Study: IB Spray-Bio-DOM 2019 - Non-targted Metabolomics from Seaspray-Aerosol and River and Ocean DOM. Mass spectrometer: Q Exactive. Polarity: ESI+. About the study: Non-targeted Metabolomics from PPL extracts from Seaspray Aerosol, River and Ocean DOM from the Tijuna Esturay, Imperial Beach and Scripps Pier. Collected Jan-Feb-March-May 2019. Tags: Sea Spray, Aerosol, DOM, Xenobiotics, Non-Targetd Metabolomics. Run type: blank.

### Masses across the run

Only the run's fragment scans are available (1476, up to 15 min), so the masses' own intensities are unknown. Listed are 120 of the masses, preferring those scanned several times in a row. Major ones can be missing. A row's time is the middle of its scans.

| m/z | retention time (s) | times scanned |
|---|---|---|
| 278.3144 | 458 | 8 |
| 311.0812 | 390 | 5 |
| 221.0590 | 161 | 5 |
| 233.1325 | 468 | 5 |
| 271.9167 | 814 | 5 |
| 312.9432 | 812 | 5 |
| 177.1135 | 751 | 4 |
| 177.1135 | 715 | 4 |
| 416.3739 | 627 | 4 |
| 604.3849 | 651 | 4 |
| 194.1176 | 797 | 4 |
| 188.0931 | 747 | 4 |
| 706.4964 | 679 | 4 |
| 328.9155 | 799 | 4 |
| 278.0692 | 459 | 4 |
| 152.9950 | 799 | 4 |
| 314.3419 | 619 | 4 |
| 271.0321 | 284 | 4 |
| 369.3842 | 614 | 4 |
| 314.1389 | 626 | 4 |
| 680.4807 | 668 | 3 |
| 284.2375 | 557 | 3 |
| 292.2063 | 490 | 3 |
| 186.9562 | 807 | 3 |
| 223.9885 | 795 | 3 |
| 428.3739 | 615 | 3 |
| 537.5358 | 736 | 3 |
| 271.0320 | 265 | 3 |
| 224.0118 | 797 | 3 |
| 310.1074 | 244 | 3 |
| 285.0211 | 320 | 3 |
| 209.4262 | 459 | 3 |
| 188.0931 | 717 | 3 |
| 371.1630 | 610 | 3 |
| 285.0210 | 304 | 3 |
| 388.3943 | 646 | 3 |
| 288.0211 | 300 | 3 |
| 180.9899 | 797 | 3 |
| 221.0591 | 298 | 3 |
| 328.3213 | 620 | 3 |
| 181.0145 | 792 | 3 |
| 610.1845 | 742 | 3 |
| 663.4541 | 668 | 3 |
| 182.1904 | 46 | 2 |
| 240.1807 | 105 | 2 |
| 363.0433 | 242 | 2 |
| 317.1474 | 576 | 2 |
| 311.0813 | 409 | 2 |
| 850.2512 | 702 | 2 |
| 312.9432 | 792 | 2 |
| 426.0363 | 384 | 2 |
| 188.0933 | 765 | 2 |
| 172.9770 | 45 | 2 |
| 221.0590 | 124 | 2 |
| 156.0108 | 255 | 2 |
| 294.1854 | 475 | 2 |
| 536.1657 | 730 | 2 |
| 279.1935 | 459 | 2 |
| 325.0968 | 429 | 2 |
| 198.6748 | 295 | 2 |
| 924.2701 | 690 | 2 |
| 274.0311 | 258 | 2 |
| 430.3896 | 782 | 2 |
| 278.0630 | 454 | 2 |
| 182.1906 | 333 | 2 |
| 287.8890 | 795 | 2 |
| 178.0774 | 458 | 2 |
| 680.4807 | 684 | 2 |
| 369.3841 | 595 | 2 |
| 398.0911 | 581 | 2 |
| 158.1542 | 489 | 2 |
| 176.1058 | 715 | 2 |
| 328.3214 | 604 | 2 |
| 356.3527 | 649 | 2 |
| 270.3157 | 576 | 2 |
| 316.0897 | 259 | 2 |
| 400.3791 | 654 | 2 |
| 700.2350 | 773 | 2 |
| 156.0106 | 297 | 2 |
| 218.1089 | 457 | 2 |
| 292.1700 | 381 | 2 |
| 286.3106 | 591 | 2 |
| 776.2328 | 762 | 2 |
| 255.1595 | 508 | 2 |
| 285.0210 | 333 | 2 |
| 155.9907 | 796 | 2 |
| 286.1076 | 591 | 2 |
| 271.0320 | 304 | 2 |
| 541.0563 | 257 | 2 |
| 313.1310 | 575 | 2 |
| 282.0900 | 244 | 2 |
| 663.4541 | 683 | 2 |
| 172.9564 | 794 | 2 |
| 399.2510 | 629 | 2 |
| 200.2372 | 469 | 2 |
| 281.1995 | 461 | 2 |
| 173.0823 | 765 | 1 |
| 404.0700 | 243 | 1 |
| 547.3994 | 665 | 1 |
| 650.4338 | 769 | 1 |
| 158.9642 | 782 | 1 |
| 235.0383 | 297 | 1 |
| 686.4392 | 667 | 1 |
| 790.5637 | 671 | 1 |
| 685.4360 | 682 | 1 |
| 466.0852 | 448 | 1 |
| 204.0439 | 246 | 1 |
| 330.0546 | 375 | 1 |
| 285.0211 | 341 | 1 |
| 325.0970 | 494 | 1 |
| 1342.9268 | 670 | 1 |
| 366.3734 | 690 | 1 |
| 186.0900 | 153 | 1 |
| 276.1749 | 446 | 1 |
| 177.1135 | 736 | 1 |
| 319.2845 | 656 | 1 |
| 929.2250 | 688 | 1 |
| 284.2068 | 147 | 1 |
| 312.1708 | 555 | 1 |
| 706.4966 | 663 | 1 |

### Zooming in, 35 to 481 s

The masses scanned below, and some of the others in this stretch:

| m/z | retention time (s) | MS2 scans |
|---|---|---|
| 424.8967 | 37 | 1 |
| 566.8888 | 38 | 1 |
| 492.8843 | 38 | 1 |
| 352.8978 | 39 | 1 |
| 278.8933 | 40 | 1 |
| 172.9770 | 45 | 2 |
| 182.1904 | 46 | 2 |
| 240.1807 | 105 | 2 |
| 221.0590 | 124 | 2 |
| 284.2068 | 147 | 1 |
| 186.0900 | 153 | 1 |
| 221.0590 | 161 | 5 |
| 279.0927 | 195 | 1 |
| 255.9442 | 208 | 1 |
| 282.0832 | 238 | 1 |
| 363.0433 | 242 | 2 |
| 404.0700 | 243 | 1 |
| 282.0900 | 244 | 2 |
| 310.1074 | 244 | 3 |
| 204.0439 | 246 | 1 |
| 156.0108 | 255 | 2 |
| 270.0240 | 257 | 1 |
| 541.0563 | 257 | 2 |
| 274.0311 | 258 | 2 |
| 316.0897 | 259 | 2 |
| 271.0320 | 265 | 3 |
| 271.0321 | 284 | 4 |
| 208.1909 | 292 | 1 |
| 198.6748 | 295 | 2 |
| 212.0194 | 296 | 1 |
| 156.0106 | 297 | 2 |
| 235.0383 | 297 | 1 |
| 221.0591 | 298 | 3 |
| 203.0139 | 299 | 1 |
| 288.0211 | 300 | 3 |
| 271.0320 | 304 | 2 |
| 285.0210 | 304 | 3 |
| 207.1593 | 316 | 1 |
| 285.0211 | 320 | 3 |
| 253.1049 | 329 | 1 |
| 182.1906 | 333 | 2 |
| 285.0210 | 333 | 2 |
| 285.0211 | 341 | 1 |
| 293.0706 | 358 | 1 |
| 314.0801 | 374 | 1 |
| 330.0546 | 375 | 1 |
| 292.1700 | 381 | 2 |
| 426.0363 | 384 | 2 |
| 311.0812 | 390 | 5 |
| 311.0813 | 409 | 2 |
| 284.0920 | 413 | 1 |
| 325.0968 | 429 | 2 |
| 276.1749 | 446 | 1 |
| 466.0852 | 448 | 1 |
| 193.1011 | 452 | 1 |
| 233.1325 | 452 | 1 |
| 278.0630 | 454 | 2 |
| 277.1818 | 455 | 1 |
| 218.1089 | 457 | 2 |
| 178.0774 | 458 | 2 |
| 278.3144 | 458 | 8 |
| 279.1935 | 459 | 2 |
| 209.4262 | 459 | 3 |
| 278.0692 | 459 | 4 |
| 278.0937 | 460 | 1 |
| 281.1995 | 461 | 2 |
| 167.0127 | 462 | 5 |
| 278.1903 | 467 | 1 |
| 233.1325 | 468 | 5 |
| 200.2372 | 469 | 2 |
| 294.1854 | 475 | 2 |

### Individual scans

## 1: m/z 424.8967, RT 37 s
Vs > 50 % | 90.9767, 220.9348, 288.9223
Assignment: Likely inorganic or metal-containing ion. This scan alone may not settle the call. (p = 0.78)

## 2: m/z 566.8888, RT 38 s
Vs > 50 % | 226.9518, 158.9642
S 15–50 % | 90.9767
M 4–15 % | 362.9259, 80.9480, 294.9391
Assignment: Likely salt cluster ion. (p = 0.80)

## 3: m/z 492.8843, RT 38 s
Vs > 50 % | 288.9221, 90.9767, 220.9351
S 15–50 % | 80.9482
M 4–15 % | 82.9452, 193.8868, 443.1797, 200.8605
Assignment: Likely inorganic or metal-containing ion. (p = 0.80)

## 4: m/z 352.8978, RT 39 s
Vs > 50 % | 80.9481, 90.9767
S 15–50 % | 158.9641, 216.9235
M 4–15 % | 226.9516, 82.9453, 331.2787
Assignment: Likely inorganic or metal-containing ion. (p = 0.80)

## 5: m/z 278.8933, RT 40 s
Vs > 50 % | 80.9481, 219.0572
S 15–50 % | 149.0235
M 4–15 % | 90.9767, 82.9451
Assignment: Likely inorganic or metal-containing ion. This scan alone may not settle the call. (p = 0.78)

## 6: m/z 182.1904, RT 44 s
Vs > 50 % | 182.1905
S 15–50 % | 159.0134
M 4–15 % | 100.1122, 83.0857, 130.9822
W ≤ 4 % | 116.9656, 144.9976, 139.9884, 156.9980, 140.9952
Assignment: Composition C12H24N+; not identified further.

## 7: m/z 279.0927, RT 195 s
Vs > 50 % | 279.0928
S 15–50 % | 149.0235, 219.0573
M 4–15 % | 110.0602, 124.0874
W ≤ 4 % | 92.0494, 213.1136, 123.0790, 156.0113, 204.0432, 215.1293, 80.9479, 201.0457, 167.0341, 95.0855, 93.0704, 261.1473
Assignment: Small ions: 124.0874 C6H10N3+, 110.0602 C6H8NO+, 92.0494 C6H6N+. No confident formula. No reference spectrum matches.

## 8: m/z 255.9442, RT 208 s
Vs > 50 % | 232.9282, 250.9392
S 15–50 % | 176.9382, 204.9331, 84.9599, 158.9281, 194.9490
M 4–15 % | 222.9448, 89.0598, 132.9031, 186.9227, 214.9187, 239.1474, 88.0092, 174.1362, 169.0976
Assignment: Likely inorganic or metal-containing ion. (p = 0.80)

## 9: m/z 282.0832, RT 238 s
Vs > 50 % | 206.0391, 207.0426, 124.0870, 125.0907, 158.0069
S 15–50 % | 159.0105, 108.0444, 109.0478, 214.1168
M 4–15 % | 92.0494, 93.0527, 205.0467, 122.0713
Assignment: Small ions: 124.0870 C6H10N3+, 108.0444 C6H6NO+, 92.0494 C6H6N+. No confident formula. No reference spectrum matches.

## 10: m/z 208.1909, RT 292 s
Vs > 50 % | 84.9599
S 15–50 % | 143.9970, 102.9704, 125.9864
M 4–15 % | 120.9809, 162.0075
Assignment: Tentative composition C10H26NO3+. This spectrum alone may not be enough to confirm it. Some main peaks are unassigned, so the spectrum may be mixed.

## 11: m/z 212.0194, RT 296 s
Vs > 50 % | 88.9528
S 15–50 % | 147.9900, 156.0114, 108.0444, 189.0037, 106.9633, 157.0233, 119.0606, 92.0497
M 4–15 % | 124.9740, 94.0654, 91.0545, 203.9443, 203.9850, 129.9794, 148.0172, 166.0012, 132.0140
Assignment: Small ions: 108.0444 C6H6NO+. No confident formula. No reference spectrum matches.

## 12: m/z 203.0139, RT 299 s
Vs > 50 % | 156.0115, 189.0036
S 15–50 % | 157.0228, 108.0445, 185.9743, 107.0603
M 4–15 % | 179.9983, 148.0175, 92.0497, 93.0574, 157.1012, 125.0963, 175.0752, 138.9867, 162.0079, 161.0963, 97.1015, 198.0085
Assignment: Small ions: 108.0445 C6H6NO+, 107.0603 C6H7N2+. No confident formula. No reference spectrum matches.

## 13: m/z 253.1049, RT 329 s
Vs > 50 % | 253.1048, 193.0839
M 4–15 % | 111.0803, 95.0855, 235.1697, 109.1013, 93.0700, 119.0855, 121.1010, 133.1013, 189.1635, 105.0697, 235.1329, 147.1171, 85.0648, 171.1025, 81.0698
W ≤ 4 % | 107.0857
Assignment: Tentative composition C11H18NaO5+. (p = 0.55).
Peak formulas, by exact mass:
81.0698 = C6H9+
85.0648 = C5H9O+
93.0700 = C7H9+
95.0855 = C7H11+
105.0697 = C8H9+
107.0857 = C8H11+
109.1013 = C8H13+
111.0803 = C7H11O+
119.0855 = C9H11+
121.1010 = C9H13+
133.1013 = C10H13+
171.1025 = C9H15O3+ loss of C2H3NaO2
193.0839 = C9H14NaO3+ loss of C2H4O2
253.1048 = precursor

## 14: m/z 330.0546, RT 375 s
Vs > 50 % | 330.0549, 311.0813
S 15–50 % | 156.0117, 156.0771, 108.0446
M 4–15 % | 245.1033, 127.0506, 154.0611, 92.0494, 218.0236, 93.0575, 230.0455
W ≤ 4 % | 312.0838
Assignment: Small ions: 127.0506 C5H7N2O2+, 108.0446 C6H6NO+, 92.0494 C6H6N+. No confident formula. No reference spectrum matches.

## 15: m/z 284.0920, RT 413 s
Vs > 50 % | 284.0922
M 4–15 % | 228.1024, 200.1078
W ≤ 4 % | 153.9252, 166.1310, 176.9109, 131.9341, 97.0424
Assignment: Tentative composition C16H14NO4+. This scan alone may not settle the call. (p = 0.80).
Chance of each structure for C16H13NO4 [M+H]+:
4-methoxy-2-(3-methoxyphenyl)-1-oxidoindol-1-ium-3-one, COc1cccc(C2=[N+]([O-])c3cccc(OC)c3C2=O)c1, p=0.07
4-methoxy-2-(2-methoxyphenyl)-1-oxidoindol-1-ium-3-one, COc1ccccc1C1=[N+]([O-])c2cccc(OC)c2C1=O, p=0.03
other, p=0.90
Peak formulas, by exact mass:
200.1078 = C13H14NO+ loss of C3O3
228.1024 = C14H14NO2+ loss of C2O2
284.0922 = precursor

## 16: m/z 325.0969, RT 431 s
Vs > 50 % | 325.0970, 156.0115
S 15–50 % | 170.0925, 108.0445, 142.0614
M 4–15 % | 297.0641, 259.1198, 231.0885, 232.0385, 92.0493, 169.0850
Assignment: C13H17N4O4S+; most likely C13H16N4O4S as [M+H]+. No structure assigned. (p = 0.99).
Chance of each structure for C13H16N4O4S [M+H]+:
CCOc1nc(NS(=O)(=O)c2ccc(N)cc2)cc(OC)n1 (in silico), p=0.09
CCOc1cc(NS(=O)(=O)c2ccc(N)cc2)nc(OC)n1 (in silico), p=0.05
CCOc1cc(OC)nc(NS(=O)(=O)c2ccc(N)cc2)n1 (in silico), p=0.03
other, p=0.83
Peak formulas, by exact mass:
92.0493 = C6H6N+
108.0445 = C6H6NO+
142.0614 = C5H8N3O2+
156.0115 = C6H6NO2S+
170.0925 = C7H12N3O2+
231.0885 = C11H11N4O2+ loss of C2H6O2S
232.0385 = C7H10N3O4S+ loss of C6H7N
259.1198 = C13H15N4O2+ loss of H2O2S
325.0970 = precursor

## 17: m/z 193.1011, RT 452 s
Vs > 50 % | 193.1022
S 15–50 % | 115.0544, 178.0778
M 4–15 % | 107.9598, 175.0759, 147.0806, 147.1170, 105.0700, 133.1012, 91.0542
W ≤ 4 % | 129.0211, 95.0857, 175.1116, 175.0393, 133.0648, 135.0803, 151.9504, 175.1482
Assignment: Tentative composition C15H13+. This spectrum alone may not be enough to confirm it.

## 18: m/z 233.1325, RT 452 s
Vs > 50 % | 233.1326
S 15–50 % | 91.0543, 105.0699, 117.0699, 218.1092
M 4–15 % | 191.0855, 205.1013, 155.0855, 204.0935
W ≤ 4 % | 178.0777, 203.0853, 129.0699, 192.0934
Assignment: Composition C18H17+; not identified further. (p = 1.00).
Peak formulas, by exact mass:
91.0543 = C7H7+
105.0699 = C8H9+
117.0699 = C9H9+
129.0699 = C10H9+
155.0855 = C12H11+ loss of C6H6
191.0855 = C15H11+ loss of C3H6
203.0853 = C16H11+ loss of C2H6
204.0935 = C16H12+•
205.1013 = C16H13+ loss of C2H4
218.1092 = C17H14+•
233.1326 = precursor

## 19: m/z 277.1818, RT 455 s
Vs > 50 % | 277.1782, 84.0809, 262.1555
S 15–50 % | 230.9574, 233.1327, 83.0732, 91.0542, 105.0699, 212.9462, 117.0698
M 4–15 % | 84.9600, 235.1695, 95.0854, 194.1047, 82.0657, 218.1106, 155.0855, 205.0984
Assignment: Small ions: 105.0699 C8H9+, 91.0542 C7H7+. Possible markers: 91.0542 (benzyl or tropylium). No confident formula. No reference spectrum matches.

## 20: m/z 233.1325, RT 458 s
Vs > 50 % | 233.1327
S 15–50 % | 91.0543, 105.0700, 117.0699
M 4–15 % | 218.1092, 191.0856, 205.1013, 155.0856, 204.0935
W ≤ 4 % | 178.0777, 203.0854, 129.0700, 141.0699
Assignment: Composition C18H17+; not identified further. (p = 1.00).
Peak formulas, by exact mass:
91.0543 = C7H7+
105.0700 = C8H9+
117.0699 = C9H9+
129.0700 = C10H9+
141.0699 = C11H9+ loss of C7H8
155.0856 = C12H11+ loss of C6H6
191.0856 = C15H11+ loss of C3H6
203.0854 = C16H11+ loss of C2H6
204.0935 = C16H12+•
205.1013 = C16H13+ loss of C2H4
218.1092 = C17H14+•
233.1327 = precursor

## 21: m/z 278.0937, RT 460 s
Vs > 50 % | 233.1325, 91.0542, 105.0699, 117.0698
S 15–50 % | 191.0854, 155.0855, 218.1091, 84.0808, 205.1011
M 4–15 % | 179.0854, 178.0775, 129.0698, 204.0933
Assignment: Small ions: 155.0855 C12H11+, 129.0698 C10H9+, 117.0698 C9H9+, 105.0699 C8H9+, 91.0542 C7H7+, 84.0808 C5H10N+. Possible markers: 91.0542 (benzyl or tropylium), 84.0808 (lysine or pipecolate immonium). No confident formula. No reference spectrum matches.

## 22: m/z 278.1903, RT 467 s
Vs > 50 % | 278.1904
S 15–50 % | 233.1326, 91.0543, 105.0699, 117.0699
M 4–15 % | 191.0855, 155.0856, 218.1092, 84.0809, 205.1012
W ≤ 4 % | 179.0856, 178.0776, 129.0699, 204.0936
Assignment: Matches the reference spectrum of Amitriptyline. Formula C20H23N, ion [M+H]+, structure CN(C)CCC=C1c2ccccc2CCc2ccccc21.
Peak formulas, by exact mass:
84.0809 = C5H10N+
91.0543 = C7H7+ benzyl/tropylium
105.0699 = C8H9+
117.0699 = C9H9+
129.0699 = C10H9+
155.0856 = C12H11+
179.0856 = C14H11+ loss of C6H13N
191.0855 = C15H11+ loss of C5H13N
205.1012 = C16H13+ (*C=C1c2ccccc2CCc2ccccc21)
218.1092 = C17H14+•
233.1326 = C18H17+ loss of C2H7N
278.1904 = precursor

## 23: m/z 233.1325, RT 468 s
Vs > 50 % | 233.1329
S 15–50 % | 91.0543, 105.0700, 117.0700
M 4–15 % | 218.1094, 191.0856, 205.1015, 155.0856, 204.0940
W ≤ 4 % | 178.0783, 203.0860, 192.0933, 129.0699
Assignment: Composition C18H17+; not identified further. (p = 1.00).
Peak formulas, by exact mass:
91.0543 = C7H7+
105.0700 = C8H9+
117.0700 = C9H9+
129.0699 = C10H9+
155.0856 = C12H11+ loss of C6H6
191.0856 = C15H11+ loss of C3H6
203.0860 = C16H11+ loss of C2H6
204.0940 = C16H12+•
205.1015 = C16H13+ loss of C2H4
218.1094 = C17H14+•
233.1329 = precursor

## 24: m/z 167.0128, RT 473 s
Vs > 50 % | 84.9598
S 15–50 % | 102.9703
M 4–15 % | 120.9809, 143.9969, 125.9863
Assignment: Likely inorganic or metal-containing ion. (p = 0.80)

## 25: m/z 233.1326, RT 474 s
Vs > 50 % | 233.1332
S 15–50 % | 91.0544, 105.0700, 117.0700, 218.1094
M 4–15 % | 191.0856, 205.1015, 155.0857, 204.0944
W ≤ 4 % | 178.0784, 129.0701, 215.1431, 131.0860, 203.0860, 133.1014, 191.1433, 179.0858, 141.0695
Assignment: Composition C18H17+; not identified further. Possibly formed in the source. (p = 1.00).
Peak formulas, by exact mass:
91.0544 = C7H7+
105.0700 = C8H9+
117.0700 = C9H9+
129.0701 = C10H9+
131.0860 = C10H11+
133.1014 = C10H13+
141.0695 = C11H9+ loss of C7H8
155.0857 = C12H11+ loss of C6H6
179.0858 = C14H11+ loss of C4H6
191.0856 = C15H11+ loss of C3H6
203.0860 = C16H11+ loss of C2H6
204.0944 = C16H12+•
205.1015 = C16H13+ loss of C2H4
218.1094 = C17H14+•
233.1332 = precursor

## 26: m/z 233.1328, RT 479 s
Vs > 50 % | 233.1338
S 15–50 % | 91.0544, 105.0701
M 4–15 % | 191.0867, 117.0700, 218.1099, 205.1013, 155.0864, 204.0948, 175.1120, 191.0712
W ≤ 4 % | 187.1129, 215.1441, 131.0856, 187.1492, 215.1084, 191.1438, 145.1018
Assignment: Composition C18H17+; not identified further. Possibly formed in the source. (p = 1.00).
Peak formulas, by exact mass:
91.0544 = C7H7+
105.0701 = C8H9+
117.0700 = C9H9+
131.0856 = C10H11+
145.1018 = C11H13+ loss of C7H4
155.0864 = C12H11+ loss of C6H6
191.0867 = C15H11+ loss of C3H6
205.1013 = C16H13+ loss of C2H4
218.1099 = C17H14+•
233.1338 = precursor

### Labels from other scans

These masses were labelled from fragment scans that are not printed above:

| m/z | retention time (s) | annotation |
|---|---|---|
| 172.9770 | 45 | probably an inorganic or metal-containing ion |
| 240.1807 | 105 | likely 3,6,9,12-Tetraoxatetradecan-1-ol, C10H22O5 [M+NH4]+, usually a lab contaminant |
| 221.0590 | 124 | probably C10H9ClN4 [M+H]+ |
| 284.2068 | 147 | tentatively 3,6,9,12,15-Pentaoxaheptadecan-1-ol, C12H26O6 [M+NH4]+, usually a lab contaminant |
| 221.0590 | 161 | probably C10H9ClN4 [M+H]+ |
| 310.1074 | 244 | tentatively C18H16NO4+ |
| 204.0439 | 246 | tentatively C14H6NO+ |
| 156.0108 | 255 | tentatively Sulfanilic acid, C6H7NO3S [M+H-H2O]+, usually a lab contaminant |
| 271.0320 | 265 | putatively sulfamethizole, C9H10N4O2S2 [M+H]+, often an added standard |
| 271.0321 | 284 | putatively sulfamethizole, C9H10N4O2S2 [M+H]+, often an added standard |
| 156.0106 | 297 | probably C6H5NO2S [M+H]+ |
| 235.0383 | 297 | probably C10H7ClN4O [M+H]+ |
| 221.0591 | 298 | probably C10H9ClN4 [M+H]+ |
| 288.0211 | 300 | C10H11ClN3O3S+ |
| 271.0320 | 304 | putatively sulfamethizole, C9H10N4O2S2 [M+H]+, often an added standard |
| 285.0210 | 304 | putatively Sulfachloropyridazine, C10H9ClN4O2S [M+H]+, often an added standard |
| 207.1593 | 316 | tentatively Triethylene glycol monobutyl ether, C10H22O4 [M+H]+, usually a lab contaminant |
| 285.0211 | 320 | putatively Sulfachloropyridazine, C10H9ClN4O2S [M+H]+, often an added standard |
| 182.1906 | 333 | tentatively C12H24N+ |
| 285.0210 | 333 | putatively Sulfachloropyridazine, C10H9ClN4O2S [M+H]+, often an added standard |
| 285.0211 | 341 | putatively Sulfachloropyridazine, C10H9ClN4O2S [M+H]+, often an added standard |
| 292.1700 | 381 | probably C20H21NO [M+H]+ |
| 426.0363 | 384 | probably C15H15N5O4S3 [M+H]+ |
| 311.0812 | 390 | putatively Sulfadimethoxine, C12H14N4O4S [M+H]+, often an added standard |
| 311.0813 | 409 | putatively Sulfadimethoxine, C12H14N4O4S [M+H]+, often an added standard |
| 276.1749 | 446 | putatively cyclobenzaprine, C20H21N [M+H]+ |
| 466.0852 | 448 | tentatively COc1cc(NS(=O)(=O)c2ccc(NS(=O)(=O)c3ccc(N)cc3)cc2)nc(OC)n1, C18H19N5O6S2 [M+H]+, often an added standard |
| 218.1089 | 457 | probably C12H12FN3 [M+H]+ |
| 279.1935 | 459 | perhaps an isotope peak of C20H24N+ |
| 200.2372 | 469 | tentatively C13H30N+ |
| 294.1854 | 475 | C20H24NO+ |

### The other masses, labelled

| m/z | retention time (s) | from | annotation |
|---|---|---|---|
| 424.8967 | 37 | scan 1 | probably an inorganic or metal-containing ion |
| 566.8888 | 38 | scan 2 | probably a salt cluster ion |
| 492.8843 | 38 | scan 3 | probably an inorganic or metal-containing ion |
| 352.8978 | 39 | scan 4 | probably an inorganic or metal-containing ion |
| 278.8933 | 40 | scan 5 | probably an inorganic or metal-containing ion |
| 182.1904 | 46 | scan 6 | probably C12H24N+ |
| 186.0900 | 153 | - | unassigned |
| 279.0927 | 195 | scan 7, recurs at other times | unassigned (perhaps background, or a peak's tail) |
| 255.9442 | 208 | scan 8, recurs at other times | probably an inorganic or metal-containing ion (perhaps background, or a peak's tail) |
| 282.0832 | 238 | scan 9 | unassigned |
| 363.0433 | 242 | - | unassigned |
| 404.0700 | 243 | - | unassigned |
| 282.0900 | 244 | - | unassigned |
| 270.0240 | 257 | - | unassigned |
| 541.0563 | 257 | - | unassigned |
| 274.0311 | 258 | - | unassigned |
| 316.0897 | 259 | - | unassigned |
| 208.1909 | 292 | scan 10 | tentatively C10H26NO3+ (the spectrum may be mixed) |
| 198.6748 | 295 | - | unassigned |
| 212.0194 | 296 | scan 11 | unassigned |
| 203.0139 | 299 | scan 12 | unassigned |
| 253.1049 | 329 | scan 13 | tentatively C11H18NaO5+ |
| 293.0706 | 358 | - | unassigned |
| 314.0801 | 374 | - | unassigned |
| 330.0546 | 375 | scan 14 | unassigned |
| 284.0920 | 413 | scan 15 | tentatively C16H14NO4+ |
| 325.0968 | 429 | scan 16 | probably C13H16N4O4S [M+H]+ |
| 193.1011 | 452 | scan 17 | tentatively C15H13+ |
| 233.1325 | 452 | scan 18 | C18H17+ |
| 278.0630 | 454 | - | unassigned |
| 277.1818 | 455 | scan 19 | unassigned |
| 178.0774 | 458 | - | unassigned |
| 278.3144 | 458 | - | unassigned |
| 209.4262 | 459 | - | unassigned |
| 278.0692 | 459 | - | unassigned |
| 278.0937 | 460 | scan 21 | unassigned |
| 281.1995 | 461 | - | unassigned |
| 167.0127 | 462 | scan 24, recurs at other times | probably an inorganic or metal-containing ion (perhaps background, or a peak's tail) |
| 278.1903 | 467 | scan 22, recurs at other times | putatively Amitriptyline, C20H23N [M+H]+ (perhaps background, or a peak's tail) |
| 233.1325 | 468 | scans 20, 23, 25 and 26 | C18H17+ |